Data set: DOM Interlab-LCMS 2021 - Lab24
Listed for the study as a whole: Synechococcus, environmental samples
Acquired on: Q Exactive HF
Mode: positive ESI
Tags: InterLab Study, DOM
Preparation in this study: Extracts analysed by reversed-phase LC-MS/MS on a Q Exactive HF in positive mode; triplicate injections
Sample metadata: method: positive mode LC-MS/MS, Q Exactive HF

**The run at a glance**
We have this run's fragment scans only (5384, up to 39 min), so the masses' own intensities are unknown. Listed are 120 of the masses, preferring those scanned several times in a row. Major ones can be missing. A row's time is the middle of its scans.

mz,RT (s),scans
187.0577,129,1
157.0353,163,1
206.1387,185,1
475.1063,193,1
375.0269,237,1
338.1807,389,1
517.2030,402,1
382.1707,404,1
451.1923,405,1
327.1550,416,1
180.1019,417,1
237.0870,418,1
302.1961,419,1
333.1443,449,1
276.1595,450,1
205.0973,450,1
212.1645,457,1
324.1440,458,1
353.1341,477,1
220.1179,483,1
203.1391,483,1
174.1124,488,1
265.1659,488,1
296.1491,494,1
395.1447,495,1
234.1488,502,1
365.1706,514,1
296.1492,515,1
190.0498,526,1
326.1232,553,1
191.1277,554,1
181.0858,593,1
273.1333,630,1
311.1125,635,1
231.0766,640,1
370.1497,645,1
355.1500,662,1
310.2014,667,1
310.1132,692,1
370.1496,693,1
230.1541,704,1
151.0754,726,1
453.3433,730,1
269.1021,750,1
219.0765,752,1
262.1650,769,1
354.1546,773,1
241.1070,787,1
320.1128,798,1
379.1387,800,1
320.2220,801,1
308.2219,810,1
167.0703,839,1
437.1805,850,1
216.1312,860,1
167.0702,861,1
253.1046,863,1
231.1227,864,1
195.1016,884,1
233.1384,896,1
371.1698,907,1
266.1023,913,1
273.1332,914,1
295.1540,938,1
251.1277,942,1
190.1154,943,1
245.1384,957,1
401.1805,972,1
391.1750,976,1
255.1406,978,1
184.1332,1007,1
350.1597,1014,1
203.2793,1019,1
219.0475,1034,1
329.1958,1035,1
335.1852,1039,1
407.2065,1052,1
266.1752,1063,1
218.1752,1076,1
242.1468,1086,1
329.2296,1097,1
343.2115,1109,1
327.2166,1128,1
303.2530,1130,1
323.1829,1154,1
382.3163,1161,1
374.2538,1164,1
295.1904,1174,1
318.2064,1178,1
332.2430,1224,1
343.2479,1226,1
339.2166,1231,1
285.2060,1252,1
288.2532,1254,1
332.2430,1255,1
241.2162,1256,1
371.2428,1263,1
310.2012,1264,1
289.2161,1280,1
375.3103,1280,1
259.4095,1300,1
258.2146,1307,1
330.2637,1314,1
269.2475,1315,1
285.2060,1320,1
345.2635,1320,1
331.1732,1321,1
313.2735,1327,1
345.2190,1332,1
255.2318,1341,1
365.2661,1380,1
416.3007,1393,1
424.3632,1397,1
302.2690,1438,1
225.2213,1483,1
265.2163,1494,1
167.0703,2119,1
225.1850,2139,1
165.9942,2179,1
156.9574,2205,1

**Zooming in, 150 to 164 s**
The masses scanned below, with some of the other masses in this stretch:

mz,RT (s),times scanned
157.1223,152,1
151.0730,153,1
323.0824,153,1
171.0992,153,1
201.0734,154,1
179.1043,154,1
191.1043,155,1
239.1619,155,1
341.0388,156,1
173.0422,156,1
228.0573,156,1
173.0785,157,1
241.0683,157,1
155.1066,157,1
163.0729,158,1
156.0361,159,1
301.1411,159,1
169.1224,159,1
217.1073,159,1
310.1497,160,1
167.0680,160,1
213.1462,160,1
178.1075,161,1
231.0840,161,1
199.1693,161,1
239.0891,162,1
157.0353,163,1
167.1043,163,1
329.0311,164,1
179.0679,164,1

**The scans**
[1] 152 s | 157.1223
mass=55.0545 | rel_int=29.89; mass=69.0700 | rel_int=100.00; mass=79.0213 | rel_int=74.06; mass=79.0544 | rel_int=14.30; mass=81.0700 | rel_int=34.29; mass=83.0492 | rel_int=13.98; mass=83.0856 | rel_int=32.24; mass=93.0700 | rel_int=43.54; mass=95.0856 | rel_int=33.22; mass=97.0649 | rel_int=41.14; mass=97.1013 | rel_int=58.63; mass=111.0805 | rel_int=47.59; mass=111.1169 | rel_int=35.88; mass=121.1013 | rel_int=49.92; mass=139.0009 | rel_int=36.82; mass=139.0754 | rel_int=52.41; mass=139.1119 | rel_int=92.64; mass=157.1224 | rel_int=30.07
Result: C9H17O2+; most likely C9H16O2 as [M+H]+. No structure assigned. Estimated probability 0.94.
Fragment ions: m/z 55.0545 C4H7+ loss of C5H10O2 | m/z 69.0700 C5H9+ loss of C4H8O2 | m/z 79.0544 C6H7+ | m/z 81.0700 C6H9+ loss of C3H8O2 | m/z 83.0492 C5H7O+ loss of C4H10O | m/z 83.0856 C6H11+ loss of C3H6O2 | m/z 93.0700 C7H9+ | m/z 95.0856 C7H11+ loss of C2H6O2 | m/z 97.0649 C6H9O+ loss of C3H8O | m/z 97.1013 C7H13+ loss of C2H4O2 | m/z 111.0805 C7H11O+ loss of C2H6O | m/z 111.1169 C8H15+ loss of CH2O2 | m/z 121.1013 C9H13+ loss of 2 H2O | m/z 139.1119 C9H15O+ loss of H2O | m/z 157.1224 C9H17O2+ precursor
Ranked candidates for C9H16O2 [M+H]+: Delta-nonalactone, CCCCC1CCCC(=O)O1, p=0.10 | other, p=0.90

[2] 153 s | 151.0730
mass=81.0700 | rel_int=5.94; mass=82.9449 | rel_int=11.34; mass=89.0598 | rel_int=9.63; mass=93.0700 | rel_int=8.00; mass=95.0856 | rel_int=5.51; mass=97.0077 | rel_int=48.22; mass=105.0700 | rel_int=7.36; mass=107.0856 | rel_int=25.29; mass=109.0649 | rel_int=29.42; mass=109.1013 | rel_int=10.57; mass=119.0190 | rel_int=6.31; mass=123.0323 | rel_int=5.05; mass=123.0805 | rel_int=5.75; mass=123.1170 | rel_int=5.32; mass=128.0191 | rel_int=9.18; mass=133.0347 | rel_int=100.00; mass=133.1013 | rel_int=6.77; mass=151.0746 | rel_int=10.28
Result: Low-mass fragments fit 109.0649 C7H9O+, 95.0856 C7H11+, 89.0598 C4H9O2+, 81.0700 C6H9+.

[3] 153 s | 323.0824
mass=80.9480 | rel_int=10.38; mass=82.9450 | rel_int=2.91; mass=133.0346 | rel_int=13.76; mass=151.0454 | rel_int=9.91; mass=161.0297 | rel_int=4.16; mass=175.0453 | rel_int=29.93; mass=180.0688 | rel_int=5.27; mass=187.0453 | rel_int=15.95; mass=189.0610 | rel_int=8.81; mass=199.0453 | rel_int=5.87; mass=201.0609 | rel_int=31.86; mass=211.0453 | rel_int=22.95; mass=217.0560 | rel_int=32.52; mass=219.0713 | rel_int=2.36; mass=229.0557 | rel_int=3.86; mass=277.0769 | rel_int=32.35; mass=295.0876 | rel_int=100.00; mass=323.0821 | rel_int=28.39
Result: Losses from the precursor: CO to 295.0876, CH2O2 to 277.0769.

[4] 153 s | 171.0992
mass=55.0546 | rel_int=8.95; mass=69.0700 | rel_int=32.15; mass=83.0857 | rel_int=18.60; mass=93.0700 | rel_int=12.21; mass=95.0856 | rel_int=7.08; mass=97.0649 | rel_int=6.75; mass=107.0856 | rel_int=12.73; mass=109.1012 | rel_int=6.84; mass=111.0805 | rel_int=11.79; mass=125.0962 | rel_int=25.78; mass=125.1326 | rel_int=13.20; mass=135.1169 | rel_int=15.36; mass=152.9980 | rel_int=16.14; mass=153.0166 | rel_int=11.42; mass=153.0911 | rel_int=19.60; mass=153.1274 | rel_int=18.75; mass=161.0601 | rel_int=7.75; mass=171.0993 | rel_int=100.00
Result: Low-mass fragments fit 97.0649 C6H9O+.

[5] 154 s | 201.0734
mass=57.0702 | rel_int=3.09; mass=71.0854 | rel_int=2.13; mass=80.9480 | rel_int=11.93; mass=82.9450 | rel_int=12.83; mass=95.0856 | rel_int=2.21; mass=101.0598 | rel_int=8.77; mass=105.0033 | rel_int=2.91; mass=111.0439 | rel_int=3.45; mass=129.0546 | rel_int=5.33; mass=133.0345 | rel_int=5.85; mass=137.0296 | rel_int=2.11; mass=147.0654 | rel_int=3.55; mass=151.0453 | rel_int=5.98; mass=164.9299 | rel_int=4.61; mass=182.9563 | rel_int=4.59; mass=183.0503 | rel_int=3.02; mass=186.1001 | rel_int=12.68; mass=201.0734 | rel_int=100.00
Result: Low-mass fragments fit 147.0654 C6H11O4+, 129.0546 C6H9O3+, 101.0598 C5H9O2+, 71.0854 C5H11+, 57.0702 C4H9+.

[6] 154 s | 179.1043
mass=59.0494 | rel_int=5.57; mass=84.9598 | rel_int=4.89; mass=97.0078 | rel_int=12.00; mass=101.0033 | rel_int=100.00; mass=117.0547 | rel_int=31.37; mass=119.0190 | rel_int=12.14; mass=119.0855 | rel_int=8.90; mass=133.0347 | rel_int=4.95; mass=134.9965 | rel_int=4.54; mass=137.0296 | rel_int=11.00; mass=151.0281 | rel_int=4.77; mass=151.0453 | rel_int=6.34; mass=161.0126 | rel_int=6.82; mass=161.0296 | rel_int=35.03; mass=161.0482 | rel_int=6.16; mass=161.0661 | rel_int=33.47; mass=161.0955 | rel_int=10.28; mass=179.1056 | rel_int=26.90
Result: The ion is C9H16NaO2+. This ion alone may not settle the call. Much of the strong signal is not assigned to this ion.

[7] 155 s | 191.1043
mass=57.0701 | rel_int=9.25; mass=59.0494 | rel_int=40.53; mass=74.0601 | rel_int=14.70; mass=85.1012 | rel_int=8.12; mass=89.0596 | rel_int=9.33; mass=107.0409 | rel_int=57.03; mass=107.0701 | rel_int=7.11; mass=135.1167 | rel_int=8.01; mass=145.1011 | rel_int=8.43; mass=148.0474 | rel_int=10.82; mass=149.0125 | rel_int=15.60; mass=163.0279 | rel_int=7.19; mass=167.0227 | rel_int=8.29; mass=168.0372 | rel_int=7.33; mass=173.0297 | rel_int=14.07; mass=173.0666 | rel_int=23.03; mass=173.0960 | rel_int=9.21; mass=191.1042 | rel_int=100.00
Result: Best ion formula, uncertain: C10H16NaO2+. This scan alone may not settle the call.

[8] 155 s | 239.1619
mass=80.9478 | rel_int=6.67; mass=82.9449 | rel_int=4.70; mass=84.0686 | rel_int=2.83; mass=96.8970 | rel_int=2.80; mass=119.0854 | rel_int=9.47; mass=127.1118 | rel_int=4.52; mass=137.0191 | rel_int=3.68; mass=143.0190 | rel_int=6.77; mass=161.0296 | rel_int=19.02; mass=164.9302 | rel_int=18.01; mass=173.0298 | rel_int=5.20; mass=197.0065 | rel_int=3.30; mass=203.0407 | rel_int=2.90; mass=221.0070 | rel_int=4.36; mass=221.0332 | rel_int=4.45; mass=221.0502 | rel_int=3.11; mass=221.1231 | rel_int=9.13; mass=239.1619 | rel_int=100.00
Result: Best ion formula, uncertain: C12H24NaO3+. This ion alone may not settle the call.

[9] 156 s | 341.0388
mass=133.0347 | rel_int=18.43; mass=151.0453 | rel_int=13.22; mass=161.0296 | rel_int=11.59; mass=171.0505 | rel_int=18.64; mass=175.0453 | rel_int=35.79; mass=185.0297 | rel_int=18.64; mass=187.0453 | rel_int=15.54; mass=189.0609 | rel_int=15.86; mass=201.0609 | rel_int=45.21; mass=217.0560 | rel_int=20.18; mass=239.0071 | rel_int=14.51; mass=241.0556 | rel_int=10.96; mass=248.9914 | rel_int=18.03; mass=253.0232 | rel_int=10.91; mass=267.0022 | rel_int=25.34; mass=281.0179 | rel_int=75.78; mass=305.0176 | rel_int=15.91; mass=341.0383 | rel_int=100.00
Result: Losses from the precursor: 2 H2O to 305.0176, C2H4O2 to 281.0179.

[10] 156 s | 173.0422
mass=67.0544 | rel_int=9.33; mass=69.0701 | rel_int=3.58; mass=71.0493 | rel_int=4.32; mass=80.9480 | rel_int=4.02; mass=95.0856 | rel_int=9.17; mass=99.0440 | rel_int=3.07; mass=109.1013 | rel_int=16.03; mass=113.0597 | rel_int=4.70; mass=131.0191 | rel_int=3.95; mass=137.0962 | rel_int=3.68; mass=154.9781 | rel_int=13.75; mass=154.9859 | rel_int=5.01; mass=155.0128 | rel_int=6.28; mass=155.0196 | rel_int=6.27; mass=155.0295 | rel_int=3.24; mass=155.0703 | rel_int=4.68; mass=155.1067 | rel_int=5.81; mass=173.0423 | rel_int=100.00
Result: Low-mass fragments fit 71.0493 C4H7O+.

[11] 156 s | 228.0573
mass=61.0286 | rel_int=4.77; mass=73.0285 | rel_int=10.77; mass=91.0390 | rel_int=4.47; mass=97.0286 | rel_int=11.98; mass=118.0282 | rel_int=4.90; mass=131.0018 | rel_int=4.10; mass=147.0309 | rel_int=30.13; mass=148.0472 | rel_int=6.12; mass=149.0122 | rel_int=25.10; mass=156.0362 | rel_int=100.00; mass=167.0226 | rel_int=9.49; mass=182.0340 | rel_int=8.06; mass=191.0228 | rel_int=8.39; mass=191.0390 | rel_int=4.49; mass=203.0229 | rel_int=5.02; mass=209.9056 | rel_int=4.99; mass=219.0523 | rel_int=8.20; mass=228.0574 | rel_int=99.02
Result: Low-mass fragments fit 73.0285 C3H5O2+.

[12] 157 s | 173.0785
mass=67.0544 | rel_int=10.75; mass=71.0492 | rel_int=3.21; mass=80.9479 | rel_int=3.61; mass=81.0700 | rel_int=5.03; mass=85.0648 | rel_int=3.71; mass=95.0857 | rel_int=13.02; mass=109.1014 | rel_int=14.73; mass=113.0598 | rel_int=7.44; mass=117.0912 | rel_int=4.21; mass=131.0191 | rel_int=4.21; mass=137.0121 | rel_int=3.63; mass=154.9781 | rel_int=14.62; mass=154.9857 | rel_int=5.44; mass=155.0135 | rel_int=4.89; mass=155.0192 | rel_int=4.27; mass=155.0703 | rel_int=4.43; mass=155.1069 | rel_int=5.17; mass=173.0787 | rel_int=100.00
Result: C6H14NaO4+; most likely C6H14O4 as [M+Na]+. No structure assigned.

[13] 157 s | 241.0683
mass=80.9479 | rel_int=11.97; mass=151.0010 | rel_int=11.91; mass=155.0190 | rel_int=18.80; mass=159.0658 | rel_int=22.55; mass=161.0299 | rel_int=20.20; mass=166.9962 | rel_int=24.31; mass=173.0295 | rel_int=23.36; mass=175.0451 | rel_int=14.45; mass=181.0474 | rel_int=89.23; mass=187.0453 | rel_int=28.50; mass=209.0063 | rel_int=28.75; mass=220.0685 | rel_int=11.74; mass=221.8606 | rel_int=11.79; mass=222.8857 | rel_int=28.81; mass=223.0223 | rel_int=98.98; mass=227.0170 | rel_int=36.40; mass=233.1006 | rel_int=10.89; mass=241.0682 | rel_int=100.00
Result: The ion is C9H14NaO6+.

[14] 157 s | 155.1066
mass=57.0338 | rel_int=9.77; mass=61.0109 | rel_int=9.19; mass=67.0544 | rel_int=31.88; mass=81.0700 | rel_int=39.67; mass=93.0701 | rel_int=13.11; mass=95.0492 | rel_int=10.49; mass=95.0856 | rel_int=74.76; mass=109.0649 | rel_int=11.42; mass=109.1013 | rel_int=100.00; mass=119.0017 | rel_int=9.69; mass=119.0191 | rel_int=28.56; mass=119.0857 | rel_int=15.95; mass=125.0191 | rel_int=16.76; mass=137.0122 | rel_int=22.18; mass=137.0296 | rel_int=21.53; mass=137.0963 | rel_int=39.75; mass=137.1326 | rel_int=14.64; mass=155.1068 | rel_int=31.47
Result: The ion is C9H15O2+. Estimated probability 1.00.
Fragment ions: m/z 57.0338 C3H5O+ loss of C6H10O | m/z 67.0544 C5H7+ loss of C4H8O2 | m/z 81.0700 C6H9+ loss of C3H6O2 | m/z 93.0701 C7H9+ loss of C2H6O2 | m/z 95.0492 C6H7O+ loss of C3H8O | m/z 95.0856 C7H11+ loss of C2H4O2 | m/z 109.0649 C7H9O+ loss of C2H6O | m/z 109.1013 C8H13+ loss of CH2O2 | m/z 119.0857 C9H11+ loss of 2 H2O | m/z 137.0963 C9H13O+ loss of H2O | m/z 155.1068 C9H15O2+ precursor

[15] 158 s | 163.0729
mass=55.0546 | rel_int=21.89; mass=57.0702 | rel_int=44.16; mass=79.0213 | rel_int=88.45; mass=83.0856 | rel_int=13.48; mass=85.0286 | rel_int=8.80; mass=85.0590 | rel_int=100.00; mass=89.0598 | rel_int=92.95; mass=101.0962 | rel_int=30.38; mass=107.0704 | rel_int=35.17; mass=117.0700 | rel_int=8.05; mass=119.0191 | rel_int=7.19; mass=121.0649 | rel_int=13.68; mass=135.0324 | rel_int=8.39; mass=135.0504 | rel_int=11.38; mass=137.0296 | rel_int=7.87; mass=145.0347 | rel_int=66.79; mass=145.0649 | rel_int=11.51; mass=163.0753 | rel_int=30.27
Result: C10H11O2+; most likely C10H10O2 as [M+H]+. No structure assigned.

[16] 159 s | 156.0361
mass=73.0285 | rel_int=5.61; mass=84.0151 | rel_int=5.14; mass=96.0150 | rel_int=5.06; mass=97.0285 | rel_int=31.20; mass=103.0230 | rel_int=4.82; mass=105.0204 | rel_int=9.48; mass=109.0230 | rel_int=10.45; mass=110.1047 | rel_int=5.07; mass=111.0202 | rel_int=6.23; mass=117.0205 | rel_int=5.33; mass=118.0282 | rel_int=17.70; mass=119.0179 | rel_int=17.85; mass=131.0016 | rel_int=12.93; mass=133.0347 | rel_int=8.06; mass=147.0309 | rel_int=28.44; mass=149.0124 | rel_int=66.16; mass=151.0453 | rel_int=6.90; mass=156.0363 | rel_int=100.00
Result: Not annotated.

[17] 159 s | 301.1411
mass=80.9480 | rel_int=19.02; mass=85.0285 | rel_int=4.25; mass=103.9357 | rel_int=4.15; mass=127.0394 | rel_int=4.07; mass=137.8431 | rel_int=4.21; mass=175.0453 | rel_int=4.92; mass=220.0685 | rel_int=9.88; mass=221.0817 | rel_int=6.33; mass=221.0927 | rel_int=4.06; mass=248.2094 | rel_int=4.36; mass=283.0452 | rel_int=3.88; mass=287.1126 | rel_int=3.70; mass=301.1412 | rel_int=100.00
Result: The ion is C16H22NaO4+. This ion alone may not settle the call.

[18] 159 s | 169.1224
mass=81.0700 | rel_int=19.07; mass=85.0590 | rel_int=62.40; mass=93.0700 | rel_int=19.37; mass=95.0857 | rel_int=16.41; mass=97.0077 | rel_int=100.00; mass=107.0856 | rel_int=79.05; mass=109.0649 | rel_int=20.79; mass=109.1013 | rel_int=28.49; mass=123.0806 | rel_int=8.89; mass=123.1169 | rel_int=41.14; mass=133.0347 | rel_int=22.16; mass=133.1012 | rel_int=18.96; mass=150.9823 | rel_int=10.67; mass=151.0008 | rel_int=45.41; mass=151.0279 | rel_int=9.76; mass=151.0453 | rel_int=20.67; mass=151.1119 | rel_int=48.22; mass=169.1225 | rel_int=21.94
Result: C10H17O2+; most likely C10H16O2 as [M+H]+. No structure assigned. Estimated probability 0.95.
Fragment ions: m/z 81.0700 C6H9+ loss of C4H8O2 | m/z 93.0700 C7H9+ loss of C3H8O2 | m/z 95.0857 C7H11+ loss of C3H6O2 | m/z 107.0856 C8H11+ loss of C2H6O2 | m/z 109.0649 C7H9O+ loss of C3H8O | m/z 109.1013 C8H13+ loss of C2H4O2 | m/z 123.0806 C8H11O+ loss of C2H6O | m/z 123.1169 C9H15+ loss of CH2O2 | m/z 133.1012 C10H13+ loss of 2 H2O | m/z 151.1119 C10H15O+ loss of H2O | m/z 169.1225 C10H17O2+ precursor

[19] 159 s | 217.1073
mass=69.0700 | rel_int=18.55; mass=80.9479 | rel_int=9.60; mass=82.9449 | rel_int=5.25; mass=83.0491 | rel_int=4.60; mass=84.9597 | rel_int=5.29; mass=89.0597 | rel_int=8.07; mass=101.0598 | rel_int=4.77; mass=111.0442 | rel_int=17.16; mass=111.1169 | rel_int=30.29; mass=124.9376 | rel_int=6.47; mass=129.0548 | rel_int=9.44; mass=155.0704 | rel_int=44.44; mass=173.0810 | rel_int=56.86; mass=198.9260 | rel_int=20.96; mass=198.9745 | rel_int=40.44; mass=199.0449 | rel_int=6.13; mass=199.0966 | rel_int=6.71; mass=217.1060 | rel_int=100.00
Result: C10H17O5+; most likely C10H16O5 as [M+H]+. No structure assigned. Estimated probability 0.81.
Fragment ions: m/z 69.0700 C5H9+ loss of C5H8O5 | m/z 83.0491 C5H7O+ loss of C5H10O4 | m/z 89.0597 C4H9O2+ loss of C6H8O3 | m/z 101.0598 C5H9O2+ loss of C5H8O3 | m/z 111.0442 C6H7O2+ loss of C4H10O3 | m/z 111.1169 C8H15+ loss of C2H2O5 | m/z 129.0548 C6H9O3+ loss of C4H8O2 | m/z 155.0704 C8H11O3+ loss of C2H6O2 | m/z 173.0810 C8H13O4+ loss of C2H4O | m/z 199.0966 C10H15O4+ loss of H2O | m/z 217.1060 C10H17O5+ precursor
Ranked candidates: Lactone G (AA-DEG), O=C1CCCCC(=O)OCCOCCO1 as [M+H]+, p=0.48 | bis(2-hydroxyethyl) hexanedioate, O=C(CCCCC(=O)OCCO)OCCO as [M+H-H2O]+, p=0.08 | other, p=0.44

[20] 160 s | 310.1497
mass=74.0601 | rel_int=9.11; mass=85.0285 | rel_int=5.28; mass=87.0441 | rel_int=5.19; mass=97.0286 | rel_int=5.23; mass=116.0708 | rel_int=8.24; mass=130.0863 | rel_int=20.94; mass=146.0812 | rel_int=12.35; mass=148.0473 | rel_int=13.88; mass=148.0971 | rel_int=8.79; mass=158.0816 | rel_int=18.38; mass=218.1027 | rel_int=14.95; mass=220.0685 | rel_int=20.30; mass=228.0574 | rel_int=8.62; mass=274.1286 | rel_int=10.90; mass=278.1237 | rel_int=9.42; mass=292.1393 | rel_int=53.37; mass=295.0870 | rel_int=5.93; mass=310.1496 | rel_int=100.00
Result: C12H24NO8+; most likely C12H23NO8 as [M+H]+. No structure assigned. Estimated probability 0.98. Class: Organooxygen compounds.
Fragment ions: m/z 74.0601 C3H8NO+ | m/z 85.0285 C4H5O2+ | m/z 87.0441 C4H7O2+ | m/z 97.0286 C5H5O2+ | m/z 116.0708 C5H10NO2+ loss of C7H14O6 | m/z 130.0863 C6H12NO2+ loss of C6H12O6 | m/z 146.0812 C6H12NO3+ loss of C6H12O5 | m/z 148.0971 C6H14NO3+ loss of C6H10O5 | m/z 158.0816 C7H12NO3+ loss of C5H12O5 | m/z 218.1027 C9H16NO5+ loss of C3H8O3 | m/z 274.1286 C12H20NO6+ loss of 2 H2O | m/z 278.1237 C11H20NO7+ loss of CH4O | m/z 292.1393 C12H22NO7+ loss of H2O | m/z 310.1496 C12H24NO8+ precursor

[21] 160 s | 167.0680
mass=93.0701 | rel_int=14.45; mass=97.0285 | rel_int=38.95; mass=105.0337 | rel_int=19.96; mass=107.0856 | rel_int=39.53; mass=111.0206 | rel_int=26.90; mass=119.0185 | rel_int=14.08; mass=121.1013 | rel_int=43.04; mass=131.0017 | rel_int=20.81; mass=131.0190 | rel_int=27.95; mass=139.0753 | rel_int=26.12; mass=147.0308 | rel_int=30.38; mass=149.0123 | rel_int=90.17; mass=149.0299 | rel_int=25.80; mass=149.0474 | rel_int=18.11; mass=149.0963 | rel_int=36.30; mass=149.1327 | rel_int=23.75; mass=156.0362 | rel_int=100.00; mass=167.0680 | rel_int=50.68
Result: Low-mass fragments fit 97.0285 C5H5O2+.

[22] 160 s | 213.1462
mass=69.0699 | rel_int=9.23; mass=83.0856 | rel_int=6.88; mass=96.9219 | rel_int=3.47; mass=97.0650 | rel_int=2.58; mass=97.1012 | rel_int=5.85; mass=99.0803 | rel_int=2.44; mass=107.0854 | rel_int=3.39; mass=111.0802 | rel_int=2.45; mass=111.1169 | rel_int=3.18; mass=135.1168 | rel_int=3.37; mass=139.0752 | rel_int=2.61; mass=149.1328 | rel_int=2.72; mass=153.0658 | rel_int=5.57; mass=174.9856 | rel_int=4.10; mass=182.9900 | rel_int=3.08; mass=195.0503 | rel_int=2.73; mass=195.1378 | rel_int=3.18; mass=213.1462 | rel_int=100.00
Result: The ion is C10H22NaO3+. This ion alone may not settle the call.

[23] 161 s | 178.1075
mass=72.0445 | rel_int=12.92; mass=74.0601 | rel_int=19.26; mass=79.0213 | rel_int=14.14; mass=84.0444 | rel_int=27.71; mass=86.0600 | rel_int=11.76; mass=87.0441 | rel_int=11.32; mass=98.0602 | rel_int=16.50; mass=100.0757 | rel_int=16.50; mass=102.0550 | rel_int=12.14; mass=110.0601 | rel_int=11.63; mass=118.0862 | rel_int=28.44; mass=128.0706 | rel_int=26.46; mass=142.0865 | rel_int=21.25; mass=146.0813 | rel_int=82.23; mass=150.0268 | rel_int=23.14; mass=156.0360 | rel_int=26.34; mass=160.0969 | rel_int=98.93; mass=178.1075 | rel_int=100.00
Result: C7H16NO4+; most likely C7H15NO4 as [M+H]+. No structure assigned. Estimated probability 0.94. Class: Organooxygen compounds.
Fragment ions: m/z 72.0445 C3H6NO+ loss of C4H10O3 | m/z 74.0601 C3H8NO+ loss of C4H8O3 | m/z 84.0444 C4H6NO+ | m/z 86.0600 C4H8NO+ loss of C3H8O3 | m/z 87.0441 C4H7O2+ loss of C3H9NO2 | m/z 98.0602 C5H8NO+ | m/z 100.0757 C5H10NO+ loss of C2H6O3 | m/z 102.0550 C4H8NO2+ loss of C3H8O2 | m/z 110.0601 C6H8NO+ | m/z 118.0862 C5H12NO2+ loss of C2H4O2 | m/z 128.0706 C6H10NO2+ | m/z 142.0865 C7H12NO2+ loss of 2 H2O | m/z 146.0813 C6H12NO3+ loss of CH4O | m/z 160.0969 C7H14NO3+ loss of H2O | m/z 178.1075 C7H16NO4+ precursor

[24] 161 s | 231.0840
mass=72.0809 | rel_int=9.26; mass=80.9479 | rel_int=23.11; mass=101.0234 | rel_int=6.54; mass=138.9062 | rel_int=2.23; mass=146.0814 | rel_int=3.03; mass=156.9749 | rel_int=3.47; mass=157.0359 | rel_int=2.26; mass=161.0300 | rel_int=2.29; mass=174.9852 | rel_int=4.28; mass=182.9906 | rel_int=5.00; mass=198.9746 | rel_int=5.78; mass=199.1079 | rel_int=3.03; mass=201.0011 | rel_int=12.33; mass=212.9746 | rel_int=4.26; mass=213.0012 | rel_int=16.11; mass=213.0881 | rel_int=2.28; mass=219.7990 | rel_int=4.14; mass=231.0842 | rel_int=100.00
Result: Best ion formula, uncertain: C8H16NaO6+. The call may need more than this one scan.

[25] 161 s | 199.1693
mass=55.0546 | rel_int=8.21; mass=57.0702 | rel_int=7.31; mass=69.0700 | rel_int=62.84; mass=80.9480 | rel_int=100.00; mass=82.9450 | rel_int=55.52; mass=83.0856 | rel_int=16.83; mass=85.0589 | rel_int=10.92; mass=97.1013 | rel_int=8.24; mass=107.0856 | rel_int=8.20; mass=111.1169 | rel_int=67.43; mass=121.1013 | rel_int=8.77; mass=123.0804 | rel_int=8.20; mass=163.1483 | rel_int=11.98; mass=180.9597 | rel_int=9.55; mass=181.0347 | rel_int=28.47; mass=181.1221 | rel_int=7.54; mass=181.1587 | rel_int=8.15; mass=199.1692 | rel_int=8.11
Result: The ion is C12H23O2+.

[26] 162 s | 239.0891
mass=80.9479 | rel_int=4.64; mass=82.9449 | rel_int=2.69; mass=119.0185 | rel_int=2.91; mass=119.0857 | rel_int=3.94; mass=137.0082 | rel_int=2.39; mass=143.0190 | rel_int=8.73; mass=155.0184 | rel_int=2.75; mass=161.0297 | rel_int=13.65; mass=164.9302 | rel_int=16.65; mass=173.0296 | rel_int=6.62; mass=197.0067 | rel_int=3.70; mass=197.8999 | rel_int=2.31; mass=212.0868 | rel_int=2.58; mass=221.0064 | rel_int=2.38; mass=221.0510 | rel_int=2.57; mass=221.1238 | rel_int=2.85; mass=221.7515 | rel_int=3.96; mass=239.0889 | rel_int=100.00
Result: Best ion formula, uncertain: C10H16NaO5+. This ion alone may not settle the call.

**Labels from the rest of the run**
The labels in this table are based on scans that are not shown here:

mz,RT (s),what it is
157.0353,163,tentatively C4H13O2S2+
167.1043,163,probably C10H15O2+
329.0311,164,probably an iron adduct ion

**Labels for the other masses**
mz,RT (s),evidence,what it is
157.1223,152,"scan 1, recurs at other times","probably C9H16O2 [M+H]+ (perhaps background, or a peak's tail)"
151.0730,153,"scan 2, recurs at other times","unassigned (perhaps background, or a peak's tail)"
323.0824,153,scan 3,unassigned
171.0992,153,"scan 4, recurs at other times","unassigned (perhaps background, or a peak's tail)"
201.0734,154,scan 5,unassigned
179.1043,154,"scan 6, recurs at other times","probably C9H16NaO2+ (the spectrum may be mixed) (perhaps background, or a peak's tail)"
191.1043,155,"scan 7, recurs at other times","tentatively C10H16NaO2+ (perhaps background, or a peak's tail)"
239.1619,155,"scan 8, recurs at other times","tentatively C12H24NaO3+ (perhaps background, or a peak's tail)"
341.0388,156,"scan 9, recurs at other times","unassigned (perhaps background, or a peak's tail)"
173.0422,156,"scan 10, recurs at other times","unassigned (perhaps background, or a peak's tail)"
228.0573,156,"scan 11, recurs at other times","unassigned (perhaps background, or a peak's tail)"
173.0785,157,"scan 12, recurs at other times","probably C6H14O4 [M+Na]+ (perhaps background, or a peak's tail)"
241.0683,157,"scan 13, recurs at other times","probably C9H14NaO6+ (perhaps background, or a peak's tail)"
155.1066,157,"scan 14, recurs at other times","C9H15O2+ (perhaps background, or a peak's tail)"
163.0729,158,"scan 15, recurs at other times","probably C10H10O2 [M+H]+ (perhaps background, or a peak's tail)"
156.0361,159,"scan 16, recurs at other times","unassigned (perhaps background, or a peak's tail)"
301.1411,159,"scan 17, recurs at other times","probably C16H22NaO4+ (perhaps background, or a peak's tail)"
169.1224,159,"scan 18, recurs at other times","probably C10H16O2 [M+H]+ (perhaps background, or a peak's tail)"
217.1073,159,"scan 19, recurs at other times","probably C10H16O5 [M+H]+ (perhaps background, or a peak's tail)"
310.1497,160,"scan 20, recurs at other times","probably C12H23NO8 [M+H]+ (perhaps background, or a peak's tail)"
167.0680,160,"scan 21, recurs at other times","unassigned (perhaps background, or a peak's tail)"
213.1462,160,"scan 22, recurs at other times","probably C10H22NaO3+ (perhaps background, or a peak's tail)"
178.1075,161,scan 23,probably C7H15NO4 [M+H]+
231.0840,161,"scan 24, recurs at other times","tentatively C8H16NaO6+ (perhaps background, or a peak's tail)"
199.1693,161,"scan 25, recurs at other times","probably C12H23O2+ (perhaps background, or a peak's tail)"
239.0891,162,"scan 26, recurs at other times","tentatively C10H16NaO5+ (perhaps background, or a peak's tail)"
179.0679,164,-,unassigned